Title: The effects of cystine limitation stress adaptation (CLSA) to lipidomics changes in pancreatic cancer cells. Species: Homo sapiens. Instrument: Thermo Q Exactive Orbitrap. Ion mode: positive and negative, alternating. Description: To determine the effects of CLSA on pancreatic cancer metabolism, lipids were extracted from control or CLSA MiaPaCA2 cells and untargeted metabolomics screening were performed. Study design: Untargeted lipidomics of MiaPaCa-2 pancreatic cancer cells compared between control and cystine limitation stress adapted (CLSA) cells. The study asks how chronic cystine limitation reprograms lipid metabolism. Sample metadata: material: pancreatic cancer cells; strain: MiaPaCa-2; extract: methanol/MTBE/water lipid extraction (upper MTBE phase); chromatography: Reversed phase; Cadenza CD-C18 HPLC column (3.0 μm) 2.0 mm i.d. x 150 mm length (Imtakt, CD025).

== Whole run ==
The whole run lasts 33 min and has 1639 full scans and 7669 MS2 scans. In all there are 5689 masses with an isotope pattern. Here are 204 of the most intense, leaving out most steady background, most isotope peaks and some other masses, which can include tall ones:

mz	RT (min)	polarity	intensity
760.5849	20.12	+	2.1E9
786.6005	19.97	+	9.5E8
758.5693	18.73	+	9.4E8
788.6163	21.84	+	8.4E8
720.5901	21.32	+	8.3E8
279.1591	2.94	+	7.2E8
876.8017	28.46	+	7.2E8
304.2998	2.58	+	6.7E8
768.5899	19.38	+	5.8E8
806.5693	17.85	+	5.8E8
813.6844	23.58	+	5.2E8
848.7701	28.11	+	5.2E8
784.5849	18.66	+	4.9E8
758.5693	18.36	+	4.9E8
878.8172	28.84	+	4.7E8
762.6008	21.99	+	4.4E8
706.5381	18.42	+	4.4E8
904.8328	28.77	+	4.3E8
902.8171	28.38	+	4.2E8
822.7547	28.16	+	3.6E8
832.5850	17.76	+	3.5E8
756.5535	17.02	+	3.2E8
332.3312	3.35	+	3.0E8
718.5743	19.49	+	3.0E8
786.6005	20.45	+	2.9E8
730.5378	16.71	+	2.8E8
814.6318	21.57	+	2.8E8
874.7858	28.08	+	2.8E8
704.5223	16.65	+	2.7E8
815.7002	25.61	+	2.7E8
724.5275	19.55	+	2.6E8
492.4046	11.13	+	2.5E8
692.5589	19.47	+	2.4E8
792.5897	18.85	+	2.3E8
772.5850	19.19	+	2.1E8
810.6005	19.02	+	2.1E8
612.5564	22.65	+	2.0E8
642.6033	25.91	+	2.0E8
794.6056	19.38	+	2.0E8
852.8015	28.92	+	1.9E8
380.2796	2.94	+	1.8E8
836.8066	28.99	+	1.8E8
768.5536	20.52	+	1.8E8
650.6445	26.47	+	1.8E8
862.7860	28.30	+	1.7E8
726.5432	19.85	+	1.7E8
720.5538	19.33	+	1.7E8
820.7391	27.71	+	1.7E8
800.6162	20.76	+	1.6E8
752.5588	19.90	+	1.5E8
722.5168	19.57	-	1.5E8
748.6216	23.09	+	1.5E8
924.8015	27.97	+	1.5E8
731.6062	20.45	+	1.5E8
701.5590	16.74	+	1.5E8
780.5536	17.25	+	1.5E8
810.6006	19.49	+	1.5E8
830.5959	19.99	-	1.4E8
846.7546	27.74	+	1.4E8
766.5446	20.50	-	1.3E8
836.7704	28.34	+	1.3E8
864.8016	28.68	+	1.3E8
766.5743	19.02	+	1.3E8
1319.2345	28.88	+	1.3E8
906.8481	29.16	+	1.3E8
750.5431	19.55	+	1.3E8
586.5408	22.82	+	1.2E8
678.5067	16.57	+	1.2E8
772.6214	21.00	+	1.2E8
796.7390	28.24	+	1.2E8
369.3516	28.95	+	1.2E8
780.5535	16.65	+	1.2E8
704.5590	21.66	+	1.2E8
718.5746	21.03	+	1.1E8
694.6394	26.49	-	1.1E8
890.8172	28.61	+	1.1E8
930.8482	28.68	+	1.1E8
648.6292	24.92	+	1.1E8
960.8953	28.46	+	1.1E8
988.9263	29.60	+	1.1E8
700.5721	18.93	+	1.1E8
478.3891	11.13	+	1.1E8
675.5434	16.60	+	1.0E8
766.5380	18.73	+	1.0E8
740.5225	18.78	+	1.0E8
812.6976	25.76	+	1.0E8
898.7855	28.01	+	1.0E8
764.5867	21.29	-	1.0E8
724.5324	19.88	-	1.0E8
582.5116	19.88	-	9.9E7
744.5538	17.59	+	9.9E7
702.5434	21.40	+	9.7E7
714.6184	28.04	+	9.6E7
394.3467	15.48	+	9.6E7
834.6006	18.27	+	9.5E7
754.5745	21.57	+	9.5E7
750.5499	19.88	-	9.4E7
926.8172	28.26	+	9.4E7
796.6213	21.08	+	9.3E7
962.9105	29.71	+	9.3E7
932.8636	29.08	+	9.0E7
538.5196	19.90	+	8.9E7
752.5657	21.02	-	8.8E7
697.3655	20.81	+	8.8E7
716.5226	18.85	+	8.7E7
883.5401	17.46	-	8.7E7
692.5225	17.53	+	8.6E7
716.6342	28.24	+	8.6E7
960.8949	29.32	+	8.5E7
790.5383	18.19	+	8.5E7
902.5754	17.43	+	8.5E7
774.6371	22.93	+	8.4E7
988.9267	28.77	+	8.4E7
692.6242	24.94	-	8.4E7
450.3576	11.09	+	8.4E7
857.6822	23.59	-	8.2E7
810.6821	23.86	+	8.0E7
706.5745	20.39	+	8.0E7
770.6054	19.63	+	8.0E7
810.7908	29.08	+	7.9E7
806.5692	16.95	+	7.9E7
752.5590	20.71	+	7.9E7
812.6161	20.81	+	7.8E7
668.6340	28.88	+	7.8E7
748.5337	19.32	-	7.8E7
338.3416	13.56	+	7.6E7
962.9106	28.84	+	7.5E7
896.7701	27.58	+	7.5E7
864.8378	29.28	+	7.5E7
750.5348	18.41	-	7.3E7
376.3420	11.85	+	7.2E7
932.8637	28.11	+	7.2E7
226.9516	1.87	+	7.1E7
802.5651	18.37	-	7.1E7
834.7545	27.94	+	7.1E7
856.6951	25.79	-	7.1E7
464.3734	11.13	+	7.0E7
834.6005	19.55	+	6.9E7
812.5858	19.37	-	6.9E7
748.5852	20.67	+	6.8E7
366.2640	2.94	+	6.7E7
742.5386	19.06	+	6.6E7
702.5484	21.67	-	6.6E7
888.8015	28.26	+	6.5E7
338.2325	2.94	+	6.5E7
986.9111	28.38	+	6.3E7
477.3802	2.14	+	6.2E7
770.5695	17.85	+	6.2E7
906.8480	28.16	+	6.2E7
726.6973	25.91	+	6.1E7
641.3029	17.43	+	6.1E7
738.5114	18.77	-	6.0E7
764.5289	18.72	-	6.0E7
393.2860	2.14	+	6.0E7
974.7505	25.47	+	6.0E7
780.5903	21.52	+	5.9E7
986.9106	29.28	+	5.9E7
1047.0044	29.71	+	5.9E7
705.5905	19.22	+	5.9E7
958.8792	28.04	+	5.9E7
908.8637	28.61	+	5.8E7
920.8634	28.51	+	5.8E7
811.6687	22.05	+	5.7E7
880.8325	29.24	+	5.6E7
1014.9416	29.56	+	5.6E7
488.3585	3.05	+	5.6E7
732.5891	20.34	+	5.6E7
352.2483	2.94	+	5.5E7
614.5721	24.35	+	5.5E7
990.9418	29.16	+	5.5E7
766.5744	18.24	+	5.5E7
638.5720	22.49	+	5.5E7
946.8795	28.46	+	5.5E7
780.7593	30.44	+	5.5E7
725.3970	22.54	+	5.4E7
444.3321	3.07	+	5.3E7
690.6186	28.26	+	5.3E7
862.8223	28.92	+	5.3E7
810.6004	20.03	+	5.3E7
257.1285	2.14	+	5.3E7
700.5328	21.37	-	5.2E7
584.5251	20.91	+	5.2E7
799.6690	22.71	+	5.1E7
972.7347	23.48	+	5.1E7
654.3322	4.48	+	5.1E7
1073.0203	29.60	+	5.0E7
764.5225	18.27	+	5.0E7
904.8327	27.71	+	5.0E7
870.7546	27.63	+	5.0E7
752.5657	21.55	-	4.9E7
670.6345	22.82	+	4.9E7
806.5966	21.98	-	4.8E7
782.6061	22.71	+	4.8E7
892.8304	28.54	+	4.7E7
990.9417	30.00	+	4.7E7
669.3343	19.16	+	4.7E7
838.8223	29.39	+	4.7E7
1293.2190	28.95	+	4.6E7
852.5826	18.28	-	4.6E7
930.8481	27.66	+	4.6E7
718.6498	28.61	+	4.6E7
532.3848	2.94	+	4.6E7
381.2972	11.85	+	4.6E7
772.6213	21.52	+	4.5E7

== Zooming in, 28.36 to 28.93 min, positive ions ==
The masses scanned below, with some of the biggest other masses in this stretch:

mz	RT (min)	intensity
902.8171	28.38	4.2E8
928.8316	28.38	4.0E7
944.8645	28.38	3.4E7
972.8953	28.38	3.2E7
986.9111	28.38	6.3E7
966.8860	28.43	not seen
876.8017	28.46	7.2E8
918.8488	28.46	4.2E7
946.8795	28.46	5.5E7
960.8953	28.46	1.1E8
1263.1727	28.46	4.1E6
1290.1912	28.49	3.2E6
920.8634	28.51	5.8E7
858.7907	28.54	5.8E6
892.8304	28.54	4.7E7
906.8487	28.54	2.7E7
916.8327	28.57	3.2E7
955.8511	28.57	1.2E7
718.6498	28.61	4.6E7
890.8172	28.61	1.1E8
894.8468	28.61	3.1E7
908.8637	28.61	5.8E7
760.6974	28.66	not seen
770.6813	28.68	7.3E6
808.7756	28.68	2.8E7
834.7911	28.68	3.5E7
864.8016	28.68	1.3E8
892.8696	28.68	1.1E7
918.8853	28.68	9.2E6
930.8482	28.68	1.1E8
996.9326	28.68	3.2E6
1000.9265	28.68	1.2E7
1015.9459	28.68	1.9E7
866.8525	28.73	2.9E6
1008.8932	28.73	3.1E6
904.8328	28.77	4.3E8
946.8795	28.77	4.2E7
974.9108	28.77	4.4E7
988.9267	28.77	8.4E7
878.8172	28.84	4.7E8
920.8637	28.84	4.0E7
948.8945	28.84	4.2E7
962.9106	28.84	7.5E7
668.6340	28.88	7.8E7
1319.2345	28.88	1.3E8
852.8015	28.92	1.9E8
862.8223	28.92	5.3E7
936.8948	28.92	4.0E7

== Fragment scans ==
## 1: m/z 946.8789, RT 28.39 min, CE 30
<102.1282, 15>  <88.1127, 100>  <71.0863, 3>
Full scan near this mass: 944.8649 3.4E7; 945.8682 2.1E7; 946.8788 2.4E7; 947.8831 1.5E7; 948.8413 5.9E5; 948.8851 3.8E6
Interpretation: Best ion formula, uncertain: C60H116NO6+.

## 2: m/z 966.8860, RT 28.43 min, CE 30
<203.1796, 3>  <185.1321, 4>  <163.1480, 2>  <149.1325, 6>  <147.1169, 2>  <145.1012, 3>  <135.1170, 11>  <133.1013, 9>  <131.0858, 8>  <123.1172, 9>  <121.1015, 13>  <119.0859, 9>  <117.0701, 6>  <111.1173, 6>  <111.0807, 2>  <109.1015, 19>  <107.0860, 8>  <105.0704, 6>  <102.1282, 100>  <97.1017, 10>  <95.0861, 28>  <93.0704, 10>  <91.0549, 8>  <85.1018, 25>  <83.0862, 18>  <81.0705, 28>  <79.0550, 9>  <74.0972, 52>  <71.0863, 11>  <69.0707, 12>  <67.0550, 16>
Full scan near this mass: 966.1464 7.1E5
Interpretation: Best ion formula, uncertain: C63H116NO5+. This ion alone may not settle the call.
Fragment ions:
67.0550 C5H7+
69.0707 C5H9+
71.0863 C5H11+
74.0972 C4H12N+
79.0550 C6H7+
81.0705 C6H9+
83.0862 C6H11+
85.1018 C6H13+
91.0549 C7H7+
93.0704 C7H9+
95.0861 C7H11+
97.1017 C7H13+
102.1282 C6H16N+
105.0704 C8H9+
107.0860 C8H11+
109.1015 C8H13+
111.1173 C8H15+
117.0701 C9H9+
119.0859 C9H11+
121.1015 C9H13+
123.1172 C9H15+
131.0858 C10H11+
133.1013 C10H13+
135.1170 C10H15+
149.1325 C11H17+
185.1321 C14H17+

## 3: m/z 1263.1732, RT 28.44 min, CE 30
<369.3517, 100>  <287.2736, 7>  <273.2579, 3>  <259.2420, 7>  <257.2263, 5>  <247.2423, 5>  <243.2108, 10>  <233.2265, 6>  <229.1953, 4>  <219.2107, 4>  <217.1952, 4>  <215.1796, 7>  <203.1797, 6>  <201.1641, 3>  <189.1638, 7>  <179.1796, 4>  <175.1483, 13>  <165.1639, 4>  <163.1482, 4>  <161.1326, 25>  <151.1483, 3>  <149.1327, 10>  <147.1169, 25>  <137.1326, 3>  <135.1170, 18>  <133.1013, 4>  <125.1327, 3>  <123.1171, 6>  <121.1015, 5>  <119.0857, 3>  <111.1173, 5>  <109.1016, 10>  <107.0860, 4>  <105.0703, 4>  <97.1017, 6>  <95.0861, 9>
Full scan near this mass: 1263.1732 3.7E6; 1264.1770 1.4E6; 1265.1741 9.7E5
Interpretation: Likely the lipid CE 16:1 (C43H74O2, [2M+NH4]+). This ion alone may not settle the call.
Fragment ions:
95.0861 C7H11+
97.1017 C7H13+
109.1016 C8H13+
111.1173 C8H15+
121.1015 C9H13+
123.1171 C9H15+
133.1013 C10H13+
135.1170 C10H15+
147.1169 C11H15+
149.1327 C11H17+
161.1326 C12H17+
175.1483 C13H19+
189.1638 C14H21+
203.1797 C15H23+
215.1796 C16H23+
217.1952 C16H25+
233.2265 C17H29+
243.2108 C18H27+
247.2423 C18H31+
257.2263 C19H29+
259.2420 C19H31+
287.2736 C21H35+
369.3517 C27H45+

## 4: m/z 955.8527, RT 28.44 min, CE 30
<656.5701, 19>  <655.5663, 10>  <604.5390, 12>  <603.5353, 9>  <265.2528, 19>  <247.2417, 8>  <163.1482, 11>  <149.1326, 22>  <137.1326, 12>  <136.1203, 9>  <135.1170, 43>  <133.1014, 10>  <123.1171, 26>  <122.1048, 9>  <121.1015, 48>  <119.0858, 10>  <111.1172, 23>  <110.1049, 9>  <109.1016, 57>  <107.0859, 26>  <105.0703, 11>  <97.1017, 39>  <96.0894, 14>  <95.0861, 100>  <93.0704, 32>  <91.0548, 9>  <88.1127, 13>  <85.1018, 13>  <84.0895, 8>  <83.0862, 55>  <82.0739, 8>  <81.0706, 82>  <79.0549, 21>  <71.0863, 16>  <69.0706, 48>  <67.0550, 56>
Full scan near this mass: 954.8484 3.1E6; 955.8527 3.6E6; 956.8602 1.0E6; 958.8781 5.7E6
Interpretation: Best ion formula, uncertain: C61H112NO6+.

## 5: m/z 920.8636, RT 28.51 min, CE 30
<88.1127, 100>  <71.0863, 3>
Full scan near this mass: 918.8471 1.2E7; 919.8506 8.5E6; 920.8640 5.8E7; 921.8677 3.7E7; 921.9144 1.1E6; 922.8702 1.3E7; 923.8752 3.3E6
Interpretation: Best ion formula, uncertain: C58H114NO6+.

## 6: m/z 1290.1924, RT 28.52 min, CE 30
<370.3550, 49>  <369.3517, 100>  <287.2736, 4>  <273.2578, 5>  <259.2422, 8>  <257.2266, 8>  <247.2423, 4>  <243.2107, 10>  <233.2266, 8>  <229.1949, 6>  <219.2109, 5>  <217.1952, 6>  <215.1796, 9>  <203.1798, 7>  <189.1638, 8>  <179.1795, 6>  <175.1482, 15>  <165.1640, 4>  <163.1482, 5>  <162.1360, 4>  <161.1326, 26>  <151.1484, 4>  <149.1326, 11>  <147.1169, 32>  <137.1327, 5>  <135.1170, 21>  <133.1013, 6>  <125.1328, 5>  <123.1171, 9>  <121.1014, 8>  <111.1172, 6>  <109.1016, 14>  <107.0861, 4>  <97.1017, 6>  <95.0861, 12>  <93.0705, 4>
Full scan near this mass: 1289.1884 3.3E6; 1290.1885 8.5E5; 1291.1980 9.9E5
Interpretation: Low-mass fragments fit 163.1482 C12H19+, 161.1326 C12H17+, 149.1326 C11H17+, 147.1169 C11H15+, 135.1170 C10H15+, 133.1013 C10H13+, 123.1171 C9H15+, 121.1014 C9H13+, 111.1172 C8H15+, 109.1016 C8H13+, 97.1017 C7H13+, 95.0861 C7H11+. No formula scored well. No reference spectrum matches.

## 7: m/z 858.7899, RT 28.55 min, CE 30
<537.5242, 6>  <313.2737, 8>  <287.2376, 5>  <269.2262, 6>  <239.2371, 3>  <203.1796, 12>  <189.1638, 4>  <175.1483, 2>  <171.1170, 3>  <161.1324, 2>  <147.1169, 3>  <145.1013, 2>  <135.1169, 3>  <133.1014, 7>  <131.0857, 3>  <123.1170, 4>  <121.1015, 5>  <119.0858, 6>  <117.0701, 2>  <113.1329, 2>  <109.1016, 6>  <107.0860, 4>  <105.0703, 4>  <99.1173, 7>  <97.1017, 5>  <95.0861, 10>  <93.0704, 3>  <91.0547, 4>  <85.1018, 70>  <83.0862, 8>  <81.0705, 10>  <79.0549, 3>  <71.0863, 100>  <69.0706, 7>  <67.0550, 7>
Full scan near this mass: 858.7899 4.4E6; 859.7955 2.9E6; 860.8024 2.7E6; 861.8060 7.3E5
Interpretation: Best ion formula, uncertain: C55H104NO5+.
Fragment ions:
67.0550 C5H7+
69.0706 C5H9+
71.0863 C5H11+
81.0705 C6H9+
83.0862 C6H11+
85.1018 C6H13+
91.0547 C7H7+
95.0861 C7H11+
97.1017 C7H13+
99.1173 C7H15+
109.1016 C8H13+
119.0858 C9H11+
121.1015 C9H13+
133.1014 C10H13+
203.1796 C15H23+
269.2262 C20H29+
287.2376 C20H31O+
313.2737 C19H37O3+
537.5242 C35H69O3+

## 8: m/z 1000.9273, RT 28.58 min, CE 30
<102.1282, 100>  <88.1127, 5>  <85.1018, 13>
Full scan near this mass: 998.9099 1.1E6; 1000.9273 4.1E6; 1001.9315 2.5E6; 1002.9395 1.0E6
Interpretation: Best ion formula, uncertain: C64H122NO6+.
Fragment ions:
85.1018 C6H13+

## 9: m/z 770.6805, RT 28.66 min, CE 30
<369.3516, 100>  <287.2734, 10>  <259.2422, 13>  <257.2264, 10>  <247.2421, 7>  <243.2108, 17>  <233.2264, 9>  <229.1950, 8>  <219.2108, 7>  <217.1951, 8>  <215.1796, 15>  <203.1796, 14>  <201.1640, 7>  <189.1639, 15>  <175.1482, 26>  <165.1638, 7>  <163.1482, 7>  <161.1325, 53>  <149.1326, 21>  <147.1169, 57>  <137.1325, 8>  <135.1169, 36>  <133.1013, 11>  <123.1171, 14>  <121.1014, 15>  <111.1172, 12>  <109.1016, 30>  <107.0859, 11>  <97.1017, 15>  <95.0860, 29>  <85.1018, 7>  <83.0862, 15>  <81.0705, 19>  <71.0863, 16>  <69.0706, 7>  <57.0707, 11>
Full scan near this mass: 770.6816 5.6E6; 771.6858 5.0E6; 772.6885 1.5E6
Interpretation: C53H88NO2+; most likely C53H84O2 as [M+NH4]+. No structure assigned. Class: Steroids and steroid derivatives.
Fragment ions:
57.0707 C4H9+
69.0706 C5H9+
71.0863 C5H11+
81.0705 C6H9+
83.0862 C6H11+
85.1018 C6H13+
95.0860 C7H11+
97.1017 C7H13+
107.0859 C8H11+
109.1016 C8H13+
111.1172 C8H15+
121.1014 C9H13+
123.1171 C9H15+
133.1013 C10H13+
135.1169 C10H15+
137.1325 C10H17+
147.1169 C11H15+
149.1326 C11H17+
161.1325 C12H17+
163.1482 C12H19+
165.1638 C12H21+
175.1482 C13H19+
189.1639 C14H21+
201.1640 C15H21+
203.1796 C15H23+
215.1796 C16H23+
217.1951 C16H25+
219.2108 C16H27+
229.1950 C17H25+
233.2264 C17H29+
243.2108 C18H27+
247.2421 C18H31+
257.2264 C19H29+
259.2422 C19H31+
287.2734 C21H35+
369.3516 C27H45+

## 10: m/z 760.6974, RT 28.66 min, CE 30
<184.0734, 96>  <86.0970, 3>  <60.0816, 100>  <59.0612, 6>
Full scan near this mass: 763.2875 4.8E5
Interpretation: Low-mass fragments fit 60.0816 C3H10N+, 59.0612 C2H7N2+. No formula scored well. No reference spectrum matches.

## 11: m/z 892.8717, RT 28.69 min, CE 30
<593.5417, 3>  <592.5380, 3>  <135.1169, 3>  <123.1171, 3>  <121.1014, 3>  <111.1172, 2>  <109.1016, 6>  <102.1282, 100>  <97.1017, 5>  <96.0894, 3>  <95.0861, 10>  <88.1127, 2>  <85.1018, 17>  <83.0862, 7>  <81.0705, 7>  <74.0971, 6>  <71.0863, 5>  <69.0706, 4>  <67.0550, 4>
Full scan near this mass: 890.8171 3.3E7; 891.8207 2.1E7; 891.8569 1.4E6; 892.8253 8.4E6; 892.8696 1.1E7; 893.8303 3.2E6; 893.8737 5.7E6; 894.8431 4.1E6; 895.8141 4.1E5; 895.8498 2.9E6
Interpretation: Low-mass fragments fit 109.1016 C8H13+, 102.1282 C6H16N+, 97.1017 C7H13+, 95.0861 C7H11+, 85.1018 C6H13+, 83.0862 C6H11+, 81.0705 C6H9+, 74.0971 C4H12N+. No formula scored well. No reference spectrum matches.

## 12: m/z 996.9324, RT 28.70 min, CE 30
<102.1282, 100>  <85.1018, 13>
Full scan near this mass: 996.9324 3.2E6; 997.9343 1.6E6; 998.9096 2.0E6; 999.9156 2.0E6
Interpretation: Best ion formula, uncertain: C65H122NO5+. This ion alone may not settle the call.
Fragment ions:
85.1018 C6H13+
102.1282 C6H16N+

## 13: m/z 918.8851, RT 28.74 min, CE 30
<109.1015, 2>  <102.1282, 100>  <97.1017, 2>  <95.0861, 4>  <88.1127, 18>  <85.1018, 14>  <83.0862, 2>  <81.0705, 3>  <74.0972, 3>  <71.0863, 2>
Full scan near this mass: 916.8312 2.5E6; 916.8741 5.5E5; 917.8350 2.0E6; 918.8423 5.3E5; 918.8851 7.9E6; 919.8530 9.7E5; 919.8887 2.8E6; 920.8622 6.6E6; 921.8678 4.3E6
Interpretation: Best ion formula, uncertain: C59H116NO5+. The call may need more than this one scan.
Fragment ions:
85.1018 C6H13+

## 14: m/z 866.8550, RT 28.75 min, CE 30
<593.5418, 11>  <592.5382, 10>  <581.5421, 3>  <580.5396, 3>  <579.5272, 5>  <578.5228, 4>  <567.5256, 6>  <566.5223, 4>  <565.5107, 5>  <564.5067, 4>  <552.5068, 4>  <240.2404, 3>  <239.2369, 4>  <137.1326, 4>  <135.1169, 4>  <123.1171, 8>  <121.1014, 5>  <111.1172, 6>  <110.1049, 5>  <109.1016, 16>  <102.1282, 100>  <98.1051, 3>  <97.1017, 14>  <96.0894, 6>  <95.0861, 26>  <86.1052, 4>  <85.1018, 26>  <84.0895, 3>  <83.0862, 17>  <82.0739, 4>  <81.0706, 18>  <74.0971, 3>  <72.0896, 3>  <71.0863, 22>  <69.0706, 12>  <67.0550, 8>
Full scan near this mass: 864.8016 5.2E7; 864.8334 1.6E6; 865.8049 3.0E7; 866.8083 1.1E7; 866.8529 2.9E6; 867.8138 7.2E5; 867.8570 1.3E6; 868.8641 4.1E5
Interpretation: Low-mass fragments fit 123.1171 C9H15+, 121.1014 C9H13+, 111.1172 C8H15+, 109.1016 C8H13+, 102.1282 C6H16N+, 97.1017 C7H13+, 95.0861 C7H11+, 85.1018 C6H13+, 83.0862 C6H11+, 81.0706 C6H9+, 71.0863 C5H11+, 69.0706 C5H9+, 67.0550 C5H7+. No formula scored well. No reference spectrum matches. The spectrum may be mixed.

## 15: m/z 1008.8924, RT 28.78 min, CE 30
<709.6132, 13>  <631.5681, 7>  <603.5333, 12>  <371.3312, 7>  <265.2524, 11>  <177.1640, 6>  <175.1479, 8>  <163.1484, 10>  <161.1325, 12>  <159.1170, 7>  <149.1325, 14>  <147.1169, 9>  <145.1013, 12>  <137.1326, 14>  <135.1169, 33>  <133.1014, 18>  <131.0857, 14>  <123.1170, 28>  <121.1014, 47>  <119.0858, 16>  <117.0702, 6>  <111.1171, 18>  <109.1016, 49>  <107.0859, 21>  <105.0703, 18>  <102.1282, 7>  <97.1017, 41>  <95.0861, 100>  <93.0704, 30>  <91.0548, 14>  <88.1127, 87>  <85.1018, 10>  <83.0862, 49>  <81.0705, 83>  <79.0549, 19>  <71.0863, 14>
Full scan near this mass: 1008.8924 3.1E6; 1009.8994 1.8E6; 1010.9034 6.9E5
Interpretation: Best ion formula, uncertain: C65H118NO6+.
Fragment ions:
71.0863 C5H11+
79.0549 C6H7+
81.0705 C6H9+
83.0862 C6H11+
85.1018 C6H13+
91.0548 C7H7+
93.0704 C7H9+
95.0861 C7H11+
97.1017 C7H13+
105.0703 C8H9+
107.0859 C8H11+
109.1016 C8H13+
111.1171 C8H15+
117.0702 C9H9+
119.0858 C9H11+
121.1014 C9H13+
123.1170 C9H15+
131.0857 C10H11+
133.1014 C10H13+
135.1169 C10H15+
137.1326 C10H17+
145.1013 C11H13+
147.1169 C11H15+
149.1325 C11H17+
159.1170 C12H15+
161.1325 C12H17+
163.1484 C12H19+
175.1479 C13H19+
177.1640 C13H21+
265.2524 C18H33O+
371.3312 C26H43O+
603.5333 C39H71O4+
631.5681 C41H75O4+
709.6132 C47H81O4+

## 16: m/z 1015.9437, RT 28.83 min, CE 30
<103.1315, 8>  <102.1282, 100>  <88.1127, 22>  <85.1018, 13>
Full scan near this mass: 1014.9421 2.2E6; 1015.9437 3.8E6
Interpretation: Best ion formula, uncertain: C65H124NO6+. Class: Glycerolipids. What was isolated is the M+1 isotope of that ion.

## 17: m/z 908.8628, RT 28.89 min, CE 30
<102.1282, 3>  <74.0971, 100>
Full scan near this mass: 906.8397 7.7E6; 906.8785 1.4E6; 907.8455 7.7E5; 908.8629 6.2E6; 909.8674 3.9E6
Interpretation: Ion formula C57H114NO6+; adduct and structure open. Class: Glycerolipids.

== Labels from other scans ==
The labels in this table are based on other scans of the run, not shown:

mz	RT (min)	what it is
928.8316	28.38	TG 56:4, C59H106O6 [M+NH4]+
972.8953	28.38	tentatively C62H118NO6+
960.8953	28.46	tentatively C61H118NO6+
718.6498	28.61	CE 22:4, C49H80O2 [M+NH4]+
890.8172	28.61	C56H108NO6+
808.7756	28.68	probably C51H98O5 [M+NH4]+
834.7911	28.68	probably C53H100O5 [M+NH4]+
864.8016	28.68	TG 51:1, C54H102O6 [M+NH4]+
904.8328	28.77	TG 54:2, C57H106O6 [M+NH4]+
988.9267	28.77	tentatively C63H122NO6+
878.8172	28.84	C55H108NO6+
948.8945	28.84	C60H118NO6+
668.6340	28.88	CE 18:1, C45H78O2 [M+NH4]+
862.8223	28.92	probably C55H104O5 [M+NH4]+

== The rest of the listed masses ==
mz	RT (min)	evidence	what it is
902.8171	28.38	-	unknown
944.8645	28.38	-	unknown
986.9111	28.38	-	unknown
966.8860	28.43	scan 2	tentatively C63H116NO5+ (not in the survey scan, so doubtful)
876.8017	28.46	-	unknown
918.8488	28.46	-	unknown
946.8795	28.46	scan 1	tentatively C60H116NO6+
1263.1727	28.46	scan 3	likely CE 16:1, C43H74O2 [2M+NH4]+
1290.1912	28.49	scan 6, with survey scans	probably an isotope peak of 1289.1891
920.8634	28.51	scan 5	tentatively C58H114NO6+
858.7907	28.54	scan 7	tentatively C55H104NO5+
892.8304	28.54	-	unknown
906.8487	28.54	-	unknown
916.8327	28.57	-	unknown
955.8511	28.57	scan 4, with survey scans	probably an isotope peak of 954.8477
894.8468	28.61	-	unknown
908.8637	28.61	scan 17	C57H114NO6+
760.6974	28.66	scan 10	unknown
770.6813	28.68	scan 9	probably C53H84O2 [M+NH4]+
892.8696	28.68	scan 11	unknown
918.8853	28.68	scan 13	tentatively C59H116NO5+
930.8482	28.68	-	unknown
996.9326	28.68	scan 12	tentatively C65H122NO5+
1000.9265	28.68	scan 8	tentatively C64H122NO6+
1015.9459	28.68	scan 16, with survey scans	probably an isotope peak of 1014.9424
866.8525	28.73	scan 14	unknown
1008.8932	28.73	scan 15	tentatively C65H118NO6+
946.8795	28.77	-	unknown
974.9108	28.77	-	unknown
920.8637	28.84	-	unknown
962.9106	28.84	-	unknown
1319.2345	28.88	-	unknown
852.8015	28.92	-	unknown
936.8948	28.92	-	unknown